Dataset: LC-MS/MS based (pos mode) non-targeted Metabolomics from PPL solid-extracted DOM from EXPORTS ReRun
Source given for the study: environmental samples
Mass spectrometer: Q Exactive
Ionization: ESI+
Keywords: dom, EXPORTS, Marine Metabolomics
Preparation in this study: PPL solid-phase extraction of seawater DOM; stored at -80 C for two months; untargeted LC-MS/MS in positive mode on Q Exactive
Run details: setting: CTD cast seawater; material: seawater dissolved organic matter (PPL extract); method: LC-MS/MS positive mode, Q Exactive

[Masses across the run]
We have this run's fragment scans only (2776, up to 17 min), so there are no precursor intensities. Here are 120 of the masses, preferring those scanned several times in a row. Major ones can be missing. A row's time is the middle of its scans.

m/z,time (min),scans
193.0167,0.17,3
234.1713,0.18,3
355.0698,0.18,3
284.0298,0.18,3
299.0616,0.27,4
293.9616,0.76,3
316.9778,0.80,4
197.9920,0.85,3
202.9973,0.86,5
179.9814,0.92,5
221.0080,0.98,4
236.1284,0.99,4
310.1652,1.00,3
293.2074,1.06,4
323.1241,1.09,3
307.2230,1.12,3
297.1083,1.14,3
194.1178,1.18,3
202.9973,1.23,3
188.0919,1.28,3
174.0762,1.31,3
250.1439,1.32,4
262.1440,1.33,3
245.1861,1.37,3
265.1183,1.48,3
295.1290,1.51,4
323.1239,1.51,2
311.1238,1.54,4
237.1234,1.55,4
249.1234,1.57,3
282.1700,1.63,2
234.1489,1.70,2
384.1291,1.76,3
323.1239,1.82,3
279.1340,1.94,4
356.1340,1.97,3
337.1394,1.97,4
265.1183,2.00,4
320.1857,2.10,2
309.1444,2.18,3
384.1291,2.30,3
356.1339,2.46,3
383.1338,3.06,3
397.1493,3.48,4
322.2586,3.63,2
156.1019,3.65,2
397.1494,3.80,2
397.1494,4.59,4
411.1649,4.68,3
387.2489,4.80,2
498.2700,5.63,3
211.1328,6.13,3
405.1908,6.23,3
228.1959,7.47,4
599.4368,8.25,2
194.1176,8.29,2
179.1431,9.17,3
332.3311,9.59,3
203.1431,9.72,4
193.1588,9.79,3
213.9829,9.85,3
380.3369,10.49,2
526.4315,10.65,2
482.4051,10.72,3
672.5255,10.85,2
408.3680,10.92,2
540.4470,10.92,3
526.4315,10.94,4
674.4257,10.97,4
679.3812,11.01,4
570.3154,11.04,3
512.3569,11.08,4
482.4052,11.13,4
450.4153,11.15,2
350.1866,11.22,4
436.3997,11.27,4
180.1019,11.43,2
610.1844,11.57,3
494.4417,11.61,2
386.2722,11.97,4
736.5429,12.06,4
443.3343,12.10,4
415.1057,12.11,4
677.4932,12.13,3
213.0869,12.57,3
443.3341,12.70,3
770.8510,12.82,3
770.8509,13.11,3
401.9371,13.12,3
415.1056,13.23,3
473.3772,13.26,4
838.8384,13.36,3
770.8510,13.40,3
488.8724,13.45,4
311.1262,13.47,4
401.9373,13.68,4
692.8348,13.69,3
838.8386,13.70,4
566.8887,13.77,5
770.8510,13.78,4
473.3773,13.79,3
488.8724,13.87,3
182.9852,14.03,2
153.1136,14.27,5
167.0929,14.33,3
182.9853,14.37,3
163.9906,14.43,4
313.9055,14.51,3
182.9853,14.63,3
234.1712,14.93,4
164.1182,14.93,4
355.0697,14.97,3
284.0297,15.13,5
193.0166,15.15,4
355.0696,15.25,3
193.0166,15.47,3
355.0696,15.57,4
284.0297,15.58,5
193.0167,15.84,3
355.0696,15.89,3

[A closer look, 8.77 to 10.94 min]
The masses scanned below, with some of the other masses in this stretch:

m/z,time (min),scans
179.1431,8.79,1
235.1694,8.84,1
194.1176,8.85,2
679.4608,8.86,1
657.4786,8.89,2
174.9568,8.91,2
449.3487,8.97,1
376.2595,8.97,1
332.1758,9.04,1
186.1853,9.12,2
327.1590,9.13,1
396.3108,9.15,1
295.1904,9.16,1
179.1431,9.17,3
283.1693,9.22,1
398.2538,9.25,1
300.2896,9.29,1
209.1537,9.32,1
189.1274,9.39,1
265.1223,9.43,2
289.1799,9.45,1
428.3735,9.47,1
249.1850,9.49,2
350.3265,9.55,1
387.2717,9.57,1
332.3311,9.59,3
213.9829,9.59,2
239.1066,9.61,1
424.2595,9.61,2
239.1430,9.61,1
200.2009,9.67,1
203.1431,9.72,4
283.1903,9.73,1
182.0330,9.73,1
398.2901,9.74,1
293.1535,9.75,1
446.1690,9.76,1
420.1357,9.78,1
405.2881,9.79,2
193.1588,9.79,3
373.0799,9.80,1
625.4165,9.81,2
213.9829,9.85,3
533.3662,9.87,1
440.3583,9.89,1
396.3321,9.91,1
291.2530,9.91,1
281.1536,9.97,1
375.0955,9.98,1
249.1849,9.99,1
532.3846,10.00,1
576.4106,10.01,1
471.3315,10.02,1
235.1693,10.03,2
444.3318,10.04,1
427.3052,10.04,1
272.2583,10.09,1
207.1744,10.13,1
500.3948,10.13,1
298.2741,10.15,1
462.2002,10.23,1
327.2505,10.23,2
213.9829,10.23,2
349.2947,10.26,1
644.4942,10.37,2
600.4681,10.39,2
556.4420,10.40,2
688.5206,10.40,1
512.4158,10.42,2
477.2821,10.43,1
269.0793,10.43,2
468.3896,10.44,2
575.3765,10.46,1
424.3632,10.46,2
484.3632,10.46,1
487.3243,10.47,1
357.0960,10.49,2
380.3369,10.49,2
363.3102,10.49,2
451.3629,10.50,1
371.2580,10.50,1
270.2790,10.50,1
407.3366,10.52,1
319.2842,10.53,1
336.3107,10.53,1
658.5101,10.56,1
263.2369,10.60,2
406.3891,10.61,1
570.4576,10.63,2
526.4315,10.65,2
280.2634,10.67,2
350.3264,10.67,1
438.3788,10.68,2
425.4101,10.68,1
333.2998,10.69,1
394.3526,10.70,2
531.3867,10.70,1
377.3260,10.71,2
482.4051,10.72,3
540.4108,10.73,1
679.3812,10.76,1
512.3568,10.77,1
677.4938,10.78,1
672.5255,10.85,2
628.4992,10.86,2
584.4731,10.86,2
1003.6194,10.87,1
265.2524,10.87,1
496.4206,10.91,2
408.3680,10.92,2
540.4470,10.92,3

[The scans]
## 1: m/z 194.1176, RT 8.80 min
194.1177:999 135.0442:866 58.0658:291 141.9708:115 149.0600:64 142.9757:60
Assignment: Precursor loses C3H9N to 135.0442. [M]+ of C11H16NO2; a weak lead is (4-carboxyphenyl)methyl-trimethylazanium, C[N+](C)(C)Cc1ccc(C(=O)O)cc1 or something close to it. Estimated probability 0.52.
Possible structures for C11H16NO2 [M]+ (probability):
(4-carboxyphenyl)methyl-trimethylazanium, C[N+](C)(C)Cc1ccc(C(=O)O)cc1 (0.34)
(3-carboxyphenyl)methyl-trimethylazanium, C[N+](C)(C)Cc1cccc(C(=O)O)c1 (0.06)
not listed (0.60)

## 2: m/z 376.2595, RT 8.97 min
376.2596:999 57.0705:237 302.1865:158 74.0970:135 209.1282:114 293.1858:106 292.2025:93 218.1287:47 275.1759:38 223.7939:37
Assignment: Ion formula C21H34N3O3+; adduct and structure open. Estimated probability 0.97.

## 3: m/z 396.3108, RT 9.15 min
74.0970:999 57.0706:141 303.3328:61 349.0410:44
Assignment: Ion formula C23H42NO4+; adduct and structure open. Estimated probability 0.97.

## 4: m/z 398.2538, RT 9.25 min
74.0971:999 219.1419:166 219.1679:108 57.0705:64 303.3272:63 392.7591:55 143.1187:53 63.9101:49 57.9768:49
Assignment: By mass alone: 143.1187 C7H15N2O+, 74.0971 C4H12N+, 57.0705 C4H9+. Formula candidates: C21H36NO6+ 0.47. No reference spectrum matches.

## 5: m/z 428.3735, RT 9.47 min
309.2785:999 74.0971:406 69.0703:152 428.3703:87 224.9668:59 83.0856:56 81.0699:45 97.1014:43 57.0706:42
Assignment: Ion formula C25H50NO4+; adduct and structure open.

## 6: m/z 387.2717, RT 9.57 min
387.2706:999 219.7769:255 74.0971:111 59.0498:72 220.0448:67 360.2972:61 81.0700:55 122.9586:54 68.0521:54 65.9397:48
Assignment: By mass alone: 81.0700 C6H9+, 74.0971 C4H12N+, 59.0498 C3H7O+. No confident formula. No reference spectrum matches.

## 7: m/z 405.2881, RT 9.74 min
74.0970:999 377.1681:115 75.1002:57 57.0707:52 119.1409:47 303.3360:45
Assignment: Ion formula probably C22H42KN2O2+. Another ion of the same compound would help confirm this. Estimated probability 0.63.

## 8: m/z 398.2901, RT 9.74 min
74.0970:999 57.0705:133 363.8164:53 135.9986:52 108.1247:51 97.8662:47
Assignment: Ion formula C22H40NO5+; adduct and structure open. Estimated probability 0.95.
Possible structures for C22H39NO5 [M+H]+ (probability):
CC(C)CC(CC=C1CC(CO)(CN(O)C(=O)C(C)(C)C)OC1=O)CC(C)C (0.11)
not listed (0.89)

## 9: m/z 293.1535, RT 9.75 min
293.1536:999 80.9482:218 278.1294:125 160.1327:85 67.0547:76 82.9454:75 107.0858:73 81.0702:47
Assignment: Ion formula probably C20H21O2+. This scan alone may not settle the call.

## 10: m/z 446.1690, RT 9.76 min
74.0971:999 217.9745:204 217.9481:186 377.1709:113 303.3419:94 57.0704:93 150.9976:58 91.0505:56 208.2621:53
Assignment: By mass alone: 74.0971 C4H12N+, 57.0704 C4H9+. No confident formula. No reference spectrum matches.

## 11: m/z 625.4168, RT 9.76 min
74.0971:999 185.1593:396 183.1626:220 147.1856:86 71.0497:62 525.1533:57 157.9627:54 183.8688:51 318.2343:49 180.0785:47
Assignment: By mass alone: 74.0971 C4H12N+, 71.0497 C4H7O+. No confident formula. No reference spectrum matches.

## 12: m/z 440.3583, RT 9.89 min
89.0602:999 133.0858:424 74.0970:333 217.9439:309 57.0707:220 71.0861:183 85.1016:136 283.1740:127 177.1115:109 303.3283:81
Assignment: Ion formula C22H50NO7+; adduct and structure open. Estimated probability 1.00.

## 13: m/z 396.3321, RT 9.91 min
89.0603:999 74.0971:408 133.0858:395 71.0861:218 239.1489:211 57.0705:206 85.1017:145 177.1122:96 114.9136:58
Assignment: Ion formula C20H46NO6+; adduct and structure open. Estimated probability 0.99.

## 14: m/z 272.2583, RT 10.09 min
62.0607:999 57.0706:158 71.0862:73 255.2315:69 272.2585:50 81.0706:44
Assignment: NAE 14:0, C16H33NO2, [M+H]+; N-acylethanolamine by its class-specific fragments.

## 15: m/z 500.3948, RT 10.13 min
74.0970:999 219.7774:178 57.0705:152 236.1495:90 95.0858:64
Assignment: Ion formula probably C28H54NO6+. Estimated probability 0.57.
Possible structures for C28H50O6 [M+NH4]+ (probability):
CCCCCCCCCOCCCCCCCC=C1CC(CO)(COC(=O)C(C)(C)C)OC1=O (0.15)
not listed (0.85)

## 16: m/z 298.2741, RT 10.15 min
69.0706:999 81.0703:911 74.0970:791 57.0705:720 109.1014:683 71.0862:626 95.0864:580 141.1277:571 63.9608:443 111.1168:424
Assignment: Ion formula C18H36NO2+; adduct and structure open. Estimated probability 1.00.

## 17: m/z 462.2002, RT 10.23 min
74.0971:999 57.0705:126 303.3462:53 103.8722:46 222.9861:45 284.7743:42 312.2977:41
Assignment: By mass alone: 74.0971 C4H12N+, 57.0705 C4H9+. No confident formula. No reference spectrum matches.

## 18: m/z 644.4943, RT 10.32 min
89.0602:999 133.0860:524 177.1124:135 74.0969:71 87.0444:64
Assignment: [M+NH4]+ of C32H66O11; a weak lead is CCCCCCCCCCCCOCCOCCOCCOCCOCCOCCOCCOCCOCCOCCO or something close to it. Estimated probability 0.65.

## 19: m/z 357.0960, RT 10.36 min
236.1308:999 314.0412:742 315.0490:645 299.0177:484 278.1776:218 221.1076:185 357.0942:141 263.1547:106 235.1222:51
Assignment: Precursor loses C3H6 to 315.0490. Ion formula probably C19H22BrN2+.

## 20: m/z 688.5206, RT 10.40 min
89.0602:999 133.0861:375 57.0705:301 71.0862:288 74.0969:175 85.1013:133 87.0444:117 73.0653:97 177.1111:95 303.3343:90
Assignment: [M+NH4]+ of C34H70O12; a weak lead is CCCCCCCCCCCCOCCOCCOCCOCCOCCOCCOCCOCCOCCOCCOCCO or something close to it. Estimated probability 0.55.

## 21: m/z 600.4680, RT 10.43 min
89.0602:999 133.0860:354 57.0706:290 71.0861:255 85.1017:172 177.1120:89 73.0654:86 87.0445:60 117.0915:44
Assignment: [M+NH4]+, C30H62O10, CCCCCCCCCCCCOCCOCCOCCOCCOCCOCCOCCOCCOCCO, Polidocanol [level 2] Branching and double-bond position are not determined by this spectrum.

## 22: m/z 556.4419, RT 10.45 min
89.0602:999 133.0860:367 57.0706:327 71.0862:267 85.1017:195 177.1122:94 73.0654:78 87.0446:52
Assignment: [M+NH4]+ of C28H58O9; probably Octaethylene glycol monododecyl ether, CCCCCCCCCCCCOCCOCCOCCOCCOCCOCCOCCOCCO or a near isomer. Estimated probability 0.74.

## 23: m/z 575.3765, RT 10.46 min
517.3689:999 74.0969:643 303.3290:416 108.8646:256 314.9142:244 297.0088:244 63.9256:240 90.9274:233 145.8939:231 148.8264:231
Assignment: Ion formula C28H56NaO10+; adduct and structure open. Another ion of the same compound would help confirm this.

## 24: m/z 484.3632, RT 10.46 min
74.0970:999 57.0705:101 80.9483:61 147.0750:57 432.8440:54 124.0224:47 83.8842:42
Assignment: Ion formula probably C27H50NO6+. Another ion of the same compound would help confirm this. Estimated probability 0.68.

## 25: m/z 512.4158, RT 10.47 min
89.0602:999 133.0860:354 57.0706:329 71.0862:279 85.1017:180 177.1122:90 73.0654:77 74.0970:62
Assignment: [M+NH4]+ of C26H54O8; a weak lead is Dodecylheptaglycol, CCCCCCCCCCCCOCCOCCOCCOCCOCCOCCOCCO or something close to it. Estimated probability 0.53. Likely class: Organooxygen compounds.

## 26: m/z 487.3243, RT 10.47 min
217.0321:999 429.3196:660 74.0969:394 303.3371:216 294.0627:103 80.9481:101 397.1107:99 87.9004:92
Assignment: C24H48NaO8+; most likely C24H48O8 as [M+Na]+. No structure assigned. Estimated probability 0.77.
Possible structures for C24H48O8 [M+Na]+ (probability):
3,6,9,12,15,18-Hexaoxatriacontanoic acid, CCCCCCCCCCCCOCCOCCOCCOCCOCCOCC(=O)O (0.33)
not listed (0.67)

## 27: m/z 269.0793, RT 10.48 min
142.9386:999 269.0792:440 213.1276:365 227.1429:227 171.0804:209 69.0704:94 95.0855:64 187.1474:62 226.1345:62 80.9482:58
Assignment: By mass alone: 95.0855 C7H11+, 69.0704 C5H9+. No confident formula. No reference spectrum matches.

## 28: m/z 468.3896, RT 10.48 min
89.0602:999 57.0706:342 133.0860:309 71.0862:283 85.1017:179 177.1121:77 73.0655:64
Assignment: [M+NH4]+ of C24H50O7; a weak lead is Hexaethylene glycol monododecyl ether, CCCCCCCCCCCCOCCOCCOCCOCCOCCOCCO or something close to it. Estimated probability 0.57. Likely class: Organooxygen compounds.

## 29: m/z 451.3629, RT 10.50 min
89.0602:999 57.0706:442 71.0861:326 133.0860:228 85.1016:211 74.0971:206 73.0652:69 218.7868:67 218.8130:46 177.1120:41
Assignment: Elutes with scan 28, and the two masses fit one molecule, C24H50O7, as [M+NH4]+ there and [M+H]+ here. [M+H]+ of C24H50O7; a weak lead is Hexaethylene glycol monododecyl ether, CCCCCCCCCCCCOCCOCCOCCOCCOCCOCCO or something close to it. Estimated probability 0.55.

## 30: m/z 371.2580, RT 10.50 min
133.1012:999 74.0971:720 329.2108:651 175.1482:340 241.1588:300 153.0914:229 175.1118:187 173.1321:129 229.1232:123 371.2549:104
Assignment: Ion formula C24H35O3+; adduct and structure open. Estimated probability 0.95.

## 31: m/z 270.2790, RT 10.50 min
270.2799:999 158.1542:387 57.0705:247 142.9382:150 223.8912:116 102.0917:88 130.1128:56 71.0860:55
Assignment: C17H36NO+; most likely C17H35NO as [M+H]+. No structure assigned. Estimated probability 0.92.
Possible structures for C17H35NO [M+H]+ (probability):
N,N-bis(2-ethylhexyl)formamide, CCCCC(CC)CN(C=O)CC(CC)CCCC (0.28)
N,N-dioctylformamide, CCCCCCCCN(C=O)CCCCCCCC (0.06)
N-octylnonanamide, CCCCCCCCNC(=O)CCCCCCCC (0.04)
not listed (0.62)

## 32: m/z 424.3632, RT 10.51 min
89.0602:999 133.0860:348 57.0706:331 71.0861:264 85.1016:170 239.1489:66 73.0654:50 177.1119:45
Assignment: [M+NH4]+ of C22H46O6; a weak lead is Laureth-5, CCCCCCCCCCCCOCCOCCOCCOCCOCCO or something close to it. Estimated probability 0.69. Likely class: Organooxygen compounds.

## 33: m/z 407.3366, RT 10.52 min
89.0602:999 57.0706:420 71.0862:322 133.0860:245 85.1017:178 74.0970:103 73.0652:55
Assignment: Appears at about the same time as scan 32, and together they fit one molecule, C22H46O6, as [M+NH4]+ there and [M+H]+ here. [M+H]+ of C22H46O6; probably Laureth-5, CCCCCCCCCCCCOCCOCCOCCOCCOCCO or a near isomer. Estimated probability 0.88. Likely class: Organooxygen compounds.

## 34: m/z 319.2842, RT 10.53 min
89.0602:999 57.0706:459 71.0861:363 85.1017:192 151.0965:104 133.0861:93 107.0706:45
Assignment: C18H38O4, seen as [M+H]+. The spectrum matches Triethylene Glycol Monododecyl Ether, CCCCCCCCCCCCOCCOCCOCCO (MSI level 2). Branching and double-bond position are not determined by this spectrum.

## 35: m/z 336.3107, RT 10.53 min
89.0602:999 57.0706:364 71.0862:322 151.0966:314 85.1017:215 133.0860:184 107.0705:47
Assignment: Comes out with scan 34, and together they fit one molecule, C18H38O4, as [M+H]+ there and [M+NH4]+ here. [M+NH4]+ of C18H38O4; probably Triethylene Glycol Monododecyl Ether, CCCCCCCCCCCCOCCOCCOCCO or a near isomer. Estimated probability 0.79. Likely class: Organooxygen compounds.

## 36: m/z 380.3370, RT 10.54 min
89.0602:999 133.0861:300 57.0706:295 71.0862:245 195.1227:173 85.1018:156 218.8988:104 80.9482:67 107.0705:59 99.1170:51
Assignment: [M+NH4]+ of C20H42O5; probably 3,6,9,12-Tetraoxatetracosan-1-ol, CCCCCCCCCCCCOCCOCCOCCOCCO or a near isomer. Estimated probability 0.80.

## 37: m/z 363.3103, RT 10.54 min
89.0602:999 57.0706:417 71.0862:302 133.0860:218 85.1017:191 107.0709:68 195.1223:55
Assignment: Comes out with scan 36, and the two masses fit one molecule, C20H42O5, as [M+NH4]+ there and [M+H]+ here. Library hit: 3,6,9,12-Tetraoxatetracosan-1-ol; C20H42O5; [M+H]+; CCCCCCCCCCCCOCCOCCOCCOCCO. The spectrum does not place double bonds or branches.

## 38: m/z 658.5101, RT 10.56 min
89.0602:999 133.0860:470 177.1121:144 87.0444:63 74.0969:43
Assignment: C33H72NO11+; most likely C33H68O11 as [M+NH4]+. No structure assigned. Estimated probability 0.78.
Possible structures for C33H68O11 [M+NH4]+ (probability):
C13-Alcohol-10-ethoxylate, CCCCCCCCCCCCCOCCOCCOCCOCCOCCOCCOCCOCCOCCOCCO (0.23)
CCCCCCCCCCCC(C)OCCOCCOCCOCCOCCOCCOCCOCCOCCOCCO (0.20)
CC(C)CCCCCCCCCCOCCOCCOCCOCCOCCOCCOCCOCCOCCOCCO (0.05)
not listed (0.52)

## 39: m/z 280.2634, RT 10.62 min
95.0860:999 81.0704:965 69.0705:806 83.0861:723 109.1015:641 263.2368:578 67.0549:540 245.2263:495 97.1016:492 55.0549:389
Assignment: Precursor loses NH3 to 263.2368, H2O + NH3 to 245.2263. A weak lead: FA 18:2 amide, C18H33NO, [M+H]+. Estimated probability 0.66.

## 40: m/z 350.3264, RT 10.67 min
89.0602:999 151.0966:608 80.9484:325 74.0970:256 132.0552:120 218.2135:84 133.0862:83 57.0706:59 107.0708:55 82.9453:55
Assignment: Ion formula C19H44NO4+; adduct and structure open. Estimated probability 0.93.

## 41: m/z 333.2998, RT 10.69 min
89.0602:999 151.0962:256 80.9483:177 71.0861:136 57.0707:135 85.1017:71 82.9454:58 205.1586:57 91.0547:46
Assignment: [M+H]+ of C19H40O4; a weak lead is 2-[2-(2-tridecoxyethoxy)ethoxy]ethanol, CCCCCCCCCCCCCOCCOCCOCCO or something close to it. Estimated probability 0.53.

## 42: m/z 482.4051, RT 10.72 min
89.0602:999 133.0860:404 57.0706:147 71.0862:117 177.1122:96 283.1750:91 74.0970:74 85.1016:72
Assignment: C25H56NO7+; most likely C25H52O7 as [M+NH4]+. No structure assigned. Estimated probability 0.98.

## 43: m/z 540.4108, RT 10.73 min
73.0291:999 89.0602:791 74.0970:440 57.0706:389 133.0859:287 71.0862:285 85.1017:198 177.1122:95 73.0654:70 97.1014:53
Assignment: Ion formula C27H58NO9+; adduct and structure open. Estimated probability 0.99.

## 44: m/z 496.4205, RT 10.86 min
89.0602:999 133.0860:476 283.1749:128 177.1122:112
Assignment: C26H58NO7+; most likely C26H54O7 as [M+NH4]+. No structure assigned. Estimated probability 0.91. Likely class: Organooxygen compounds.

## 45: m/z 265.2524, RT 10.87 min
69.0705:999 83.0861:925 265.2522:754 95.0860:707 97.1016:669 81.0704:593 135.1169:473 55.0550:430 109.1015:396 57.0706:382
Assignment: Ion formula C18H33O+; adduct and structure open. Estimated probability 1.00. Likely class: Fatty Acyls.

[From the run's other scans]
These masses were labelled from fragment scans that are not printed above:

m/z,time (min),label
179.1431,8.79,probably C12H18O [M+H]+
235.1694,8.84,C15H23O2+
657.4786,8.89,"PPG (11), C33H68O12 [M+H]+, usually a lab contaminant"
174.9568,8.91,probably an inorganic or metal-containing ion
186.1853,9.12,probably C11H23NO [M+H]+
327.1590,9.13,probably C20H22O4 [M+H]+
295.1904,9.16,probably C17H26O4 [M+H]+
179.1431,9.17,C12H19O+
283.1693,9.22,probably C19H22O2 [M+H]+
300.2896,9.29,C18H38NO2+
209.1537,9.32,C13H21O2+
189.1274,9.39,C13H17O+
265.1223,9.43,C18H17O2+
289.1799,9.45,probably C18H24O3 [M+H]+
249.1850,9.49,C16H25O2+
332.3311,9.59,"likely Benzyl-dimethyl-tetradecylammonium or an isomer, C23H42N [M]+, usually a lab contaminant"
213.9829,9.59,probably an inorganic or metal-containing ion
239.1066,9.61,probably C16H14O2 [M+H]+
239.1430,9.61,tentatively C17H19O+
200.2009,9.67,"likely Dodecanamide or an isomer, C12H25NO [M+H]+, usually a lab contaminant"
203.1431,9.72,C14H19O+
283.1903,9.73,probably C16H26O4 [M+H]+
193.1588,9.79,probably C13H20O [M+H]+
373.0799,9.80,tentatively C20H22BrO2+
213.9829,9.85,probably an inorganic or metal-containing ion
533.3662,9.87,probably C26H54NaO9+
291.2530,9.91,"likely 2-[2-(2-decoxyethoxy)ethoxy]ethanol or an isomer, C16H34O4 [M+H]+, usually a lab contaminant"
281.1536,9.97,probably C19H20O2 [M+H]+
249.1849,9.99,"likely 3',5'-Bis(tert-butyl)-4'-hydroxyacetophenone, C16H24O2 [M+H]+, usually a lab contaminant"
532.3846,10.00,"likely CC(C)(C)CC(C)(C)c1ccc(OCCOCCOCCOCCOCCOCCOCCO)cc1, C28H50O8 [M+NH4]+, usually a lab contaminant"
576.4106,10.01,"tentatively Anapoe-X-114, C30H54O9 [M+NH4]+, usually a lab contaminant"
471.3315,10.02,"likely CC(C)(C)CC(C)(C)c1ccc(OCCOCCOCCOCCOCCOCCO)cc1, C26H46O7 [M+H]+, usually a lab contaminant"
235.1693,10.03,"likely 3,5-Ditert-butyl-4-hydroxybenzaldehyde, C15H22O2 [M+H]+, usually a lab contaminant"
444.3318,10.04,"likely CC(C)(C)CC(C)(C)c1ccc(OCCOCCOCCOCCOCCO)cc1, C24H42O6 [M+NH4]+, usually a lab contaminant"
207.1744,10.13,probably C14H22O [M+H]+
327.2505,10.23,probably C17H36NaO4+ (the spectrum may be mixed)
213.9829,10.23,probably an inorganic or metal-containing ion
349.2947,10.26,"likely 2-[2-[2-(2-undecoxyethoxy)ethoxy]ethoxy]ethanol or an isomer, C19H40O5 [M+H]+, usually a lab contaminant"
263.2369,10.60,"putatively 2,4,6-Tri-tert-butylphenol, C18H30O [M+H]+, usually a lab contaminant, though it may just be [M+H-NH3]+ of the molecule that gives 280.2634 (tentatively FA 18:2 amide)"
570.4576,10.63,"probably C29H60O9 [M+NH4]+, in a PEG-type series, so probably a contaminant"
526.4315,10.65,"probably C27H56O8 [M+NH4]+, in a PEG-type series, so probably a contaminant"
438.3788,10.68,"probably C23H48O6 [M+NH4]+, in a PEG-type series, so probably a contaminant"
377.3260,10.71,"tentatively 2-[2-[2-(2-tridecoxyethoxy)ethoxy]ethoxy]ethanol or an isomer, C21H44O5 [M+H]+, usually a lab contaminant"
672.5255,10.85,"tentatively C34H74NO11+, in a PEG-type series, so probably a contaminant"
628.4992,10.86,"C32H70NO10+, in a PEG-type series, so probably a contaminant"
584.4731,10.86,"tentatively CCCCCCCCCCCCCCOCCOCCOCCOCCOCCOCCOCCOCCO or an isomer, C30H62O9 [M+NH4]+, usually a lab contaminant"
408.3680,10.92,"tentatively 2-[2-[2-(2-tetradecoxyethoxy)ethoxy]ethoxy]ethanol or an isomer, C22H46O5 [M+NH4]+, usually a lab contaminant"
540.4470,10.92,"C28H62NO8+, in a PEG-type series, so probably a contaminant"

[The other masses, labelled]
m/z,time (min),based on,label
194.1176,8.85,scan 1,"tentatively (4-carboxyphenyl)methyl-trimethylazanium or an isomer, C11H16NO2 [M]+, usually a lab contaminant"
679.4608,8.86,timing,"probably [M+Na]+ of the molecule that gives 657.4786 (PPG (11)), usually a lab contaminant"
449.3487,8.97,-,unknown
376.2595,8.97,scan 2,C21H34N3O3+
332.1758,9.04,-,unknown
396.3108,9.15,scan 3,C23H42NO4+
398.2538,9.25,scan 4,unknown
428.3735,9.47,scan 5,probably C25H50NO4+
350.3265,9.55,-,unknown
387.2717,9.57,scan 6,unknown
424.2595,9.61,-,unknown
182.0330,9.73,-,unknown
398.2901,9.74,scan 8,C22H40NO5+
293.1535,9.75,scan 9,tentatively C20H21O2+
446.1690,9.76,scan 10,unknown
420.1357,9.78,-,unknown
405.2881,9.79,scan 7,tentatively C22H42KN2O2+
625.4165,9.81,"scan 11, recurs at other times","unknown (perhaps background, or a peak's tail)"
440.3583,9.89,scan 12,C22H50NO7+
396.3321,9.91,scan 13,C20H46NO6+
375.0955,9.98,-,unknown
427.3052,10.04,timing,"probably [M+H]+ of the molecule that gives 444.3318 (likely CC(C)(C)CC(C)(C)c1ccc(OCCOCCOCCOCCOCCO)cc1), usually a lab contaminant"
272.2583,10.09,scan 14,"NAE 14:0, C16H33NO2 [M+H]+"
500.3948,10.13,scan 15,tentatively C28H54NO6+
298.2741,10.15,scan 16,C18H36NO2+
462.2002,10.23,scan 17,unknown
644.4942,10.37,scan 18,"tentatively CCCCCCCCCCCCOCCOCCOCCOCCOCCOCCOCCOCCOCCOCCO or an isomer, C32H66O11 [M+NH4]+, usually a lab contaminant"
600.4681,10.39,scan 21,"putatively Polidocanol or an isomer, C30H62O10 [M+NH4]+, usually a lab contaminant"
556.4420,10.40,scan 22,"likely Octaethylene glycol monododecyl ether or an isomer, C28H58O9 [M+NH4]+, usually a lab contaminant"
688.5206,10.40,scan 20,"tentatively CCCCCCCCCCCCOCCOCCOCCOCCOCCOCCOCCOCCOCCOCCOCCO or an isomer, C34H70O12 [M+NH4]+, usually a lab contaminant"
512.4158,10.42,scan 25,"tentatively Dodecylheptaglycol or an isomer, C26H54O8 [M+NH4]+, usually a lab contaminant"
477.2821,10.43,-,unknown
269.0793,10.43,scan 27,unknown
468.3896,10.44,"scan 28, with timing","probably [M+NH4]+ of the molecule that gives 451.3629 (tentatively Hexaethylene glycol monododecyl ether or an isomer), usually a lab contaminant"
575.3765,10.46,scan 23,probably C28H56NaO10+
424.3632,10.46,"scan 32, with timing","probably [M+NH4]+ of the molecule that gives 407.3366 (likely Laureth-5 or an isomer), usually a lab contaminant"
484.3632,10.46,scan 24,tentatively C27H50NO6+
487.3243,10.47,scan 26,probably C24H48O8 [M+Na]+
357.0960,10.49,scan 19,tentatively C19H22BrN2+
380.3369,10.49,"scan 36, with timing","probably [M+NH4]+ of the molecule that gives 363.3102 (putatively 3,6,9,12-Tetraoxatetracosan-1-ol or an isomer), usually a lab contaminant"
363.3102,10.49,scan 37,"putatively 3,6,9,12-Tetraoxatetracosan-1-ol or an isomer, C20H42O5 [M+H]+, usually a lab contaminant"
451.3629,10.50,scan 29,"tentatively Hexaethylene glycol monododecyl ether or an isomer, C24H50O7 [M+H]+, usually a lab contaminant"
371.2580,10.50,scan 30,C24H35O3+
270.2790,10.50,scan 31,probably C17H35NO [M+H]+
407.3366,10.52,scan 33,"likely Laureth-5 or an isomer, C22H46O6 [M+H]+, usually a lab contaminant"
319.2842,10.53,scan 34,"putatively Triethylene Glycol Monododecyl Ether or an isomer, C18H38O4 [M+H]+, usually a lab contaminant"
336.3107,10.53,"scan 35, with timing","probably [M+NH4]+ of the molecule that gives 319.2842 (putatively Triethylene Glycol Monododecyl Ether or an isomer), usually a lab contaminant"
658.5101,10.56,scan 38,probably C33H68O11 [M+NH4]+
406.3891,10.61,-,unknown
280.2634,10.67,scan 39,"tentatively FA 18:2 amide, C18H33NO [M+H]+"
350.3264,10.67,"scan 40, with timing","probably [M+NH4]+ of the molecule that gives 333.2998 (tentatively 2-[2-(2-tridecoxyethoxy)ethoxy]ethanol or an isomer), usually a lab contaminant"
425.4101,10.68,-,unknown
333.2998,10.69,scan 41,"tentatively 2-[2-(2-tridecoxyethoxy)ethoxy]ethanol or an isomer, C19H40O4 [M+H]+, usually a lab contaminant"
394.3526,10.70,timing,"probably [M+NH4]+ of the molecule that gives 377.3260 (C21H44O5), usually a lab contaminant"
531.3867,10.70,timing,"probably [M+Na]+ of the molecule that gives 526.4315 (C27H56O8), in a PEG-type series, so probably a contaminant"
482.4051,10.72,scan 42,"probably C25H52O7 [M+NH4]+, in a PEG-type series, so probably a contaminant"
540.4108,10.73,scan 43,C27H58NO9+
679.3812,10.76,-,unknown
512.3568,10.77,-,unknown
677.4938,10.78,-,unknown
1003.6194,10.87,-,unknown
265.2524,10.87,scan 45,C18H33O+
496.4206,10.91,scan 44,"probably C26H54O7 [M+NH4]+, in a PEG-type series, so probably a contaminant"

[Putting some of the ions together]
- At 8.89 min, 2 masses probably come from one molecule, PPG (11) (C33H68O12), usually a lab contaminant: 657.4786 [M+H]+ and 679.4608 [M+Na]+.
- At 10.04 min, 2 masses probably come from one molecule, likely CC(C)(C)CC(C)(C)c1ccc(OCCOCCOCCOCCOCCO)cc1 (C24H42O6), usually a lab contaminant: 444.3318 [M+NH4]+ and 427.3052 [M+H]+.
- At 10.49 min, 2 masses probably come from one molecule, putatively 3,6,9,12-Tetraoxatetracosan-1-ol or an isomer (C20H42O5), usually a lab contaminant: 363.3102 [M+H]+ and 380.3369 [M+NH4]+.
- At 10.50 min, 2 masses probably come from one molecule, tentatively Hexaethylene glycol monododecyl ether or an isomer (C24H50O7), usually a lab contaminant: 451.3629 [M+H]+ and 468.3896 [M+NH4]+.
- At 10.52 min, 2 masses probably come from one molecule, likely Laureth-5 or an isomer (C22H46O6), usually a lab contaminant: 407.3366 [M+H]+ and 424.3632 [M+NH4]+.
- At 10.53 min, 2 masses probably come from one molecule, putatively Triethylene Glycol Monododecyl Ether or an isomer (C18H38O4), usually a lab contaminant: 319.2842 [M+H]+ and 336.3107 [M+NH4]+.
- At 10.65 min, 2 masses probably come from one molecule, C27H56O8, in a PEG-type series, so probably a contaminant: 526.4315 [M+NH4]+ and 531.3867 [M+Na]+.
- At 10.69 min, 2 masses probably come from one molecule, tentatively 2-[2-(2-tridecoxyethoxy)ethoxy]ethanol or an isomer (C19H40O4), usually a lab contaminant: 333.2998 [M+H]+ and 350.3264 [M+NH4]+.
- At 10.71 min, 2 masses probably come from one molecule, tentatively 2-[2-[2-(2-tridecoxyethoxy)ethoxy]ethoxy]ethanol or an isomer (C21H44O5), usually a lab contaminant: 377.3260 [M+H]+ and 394.3526 [M+NH4]+.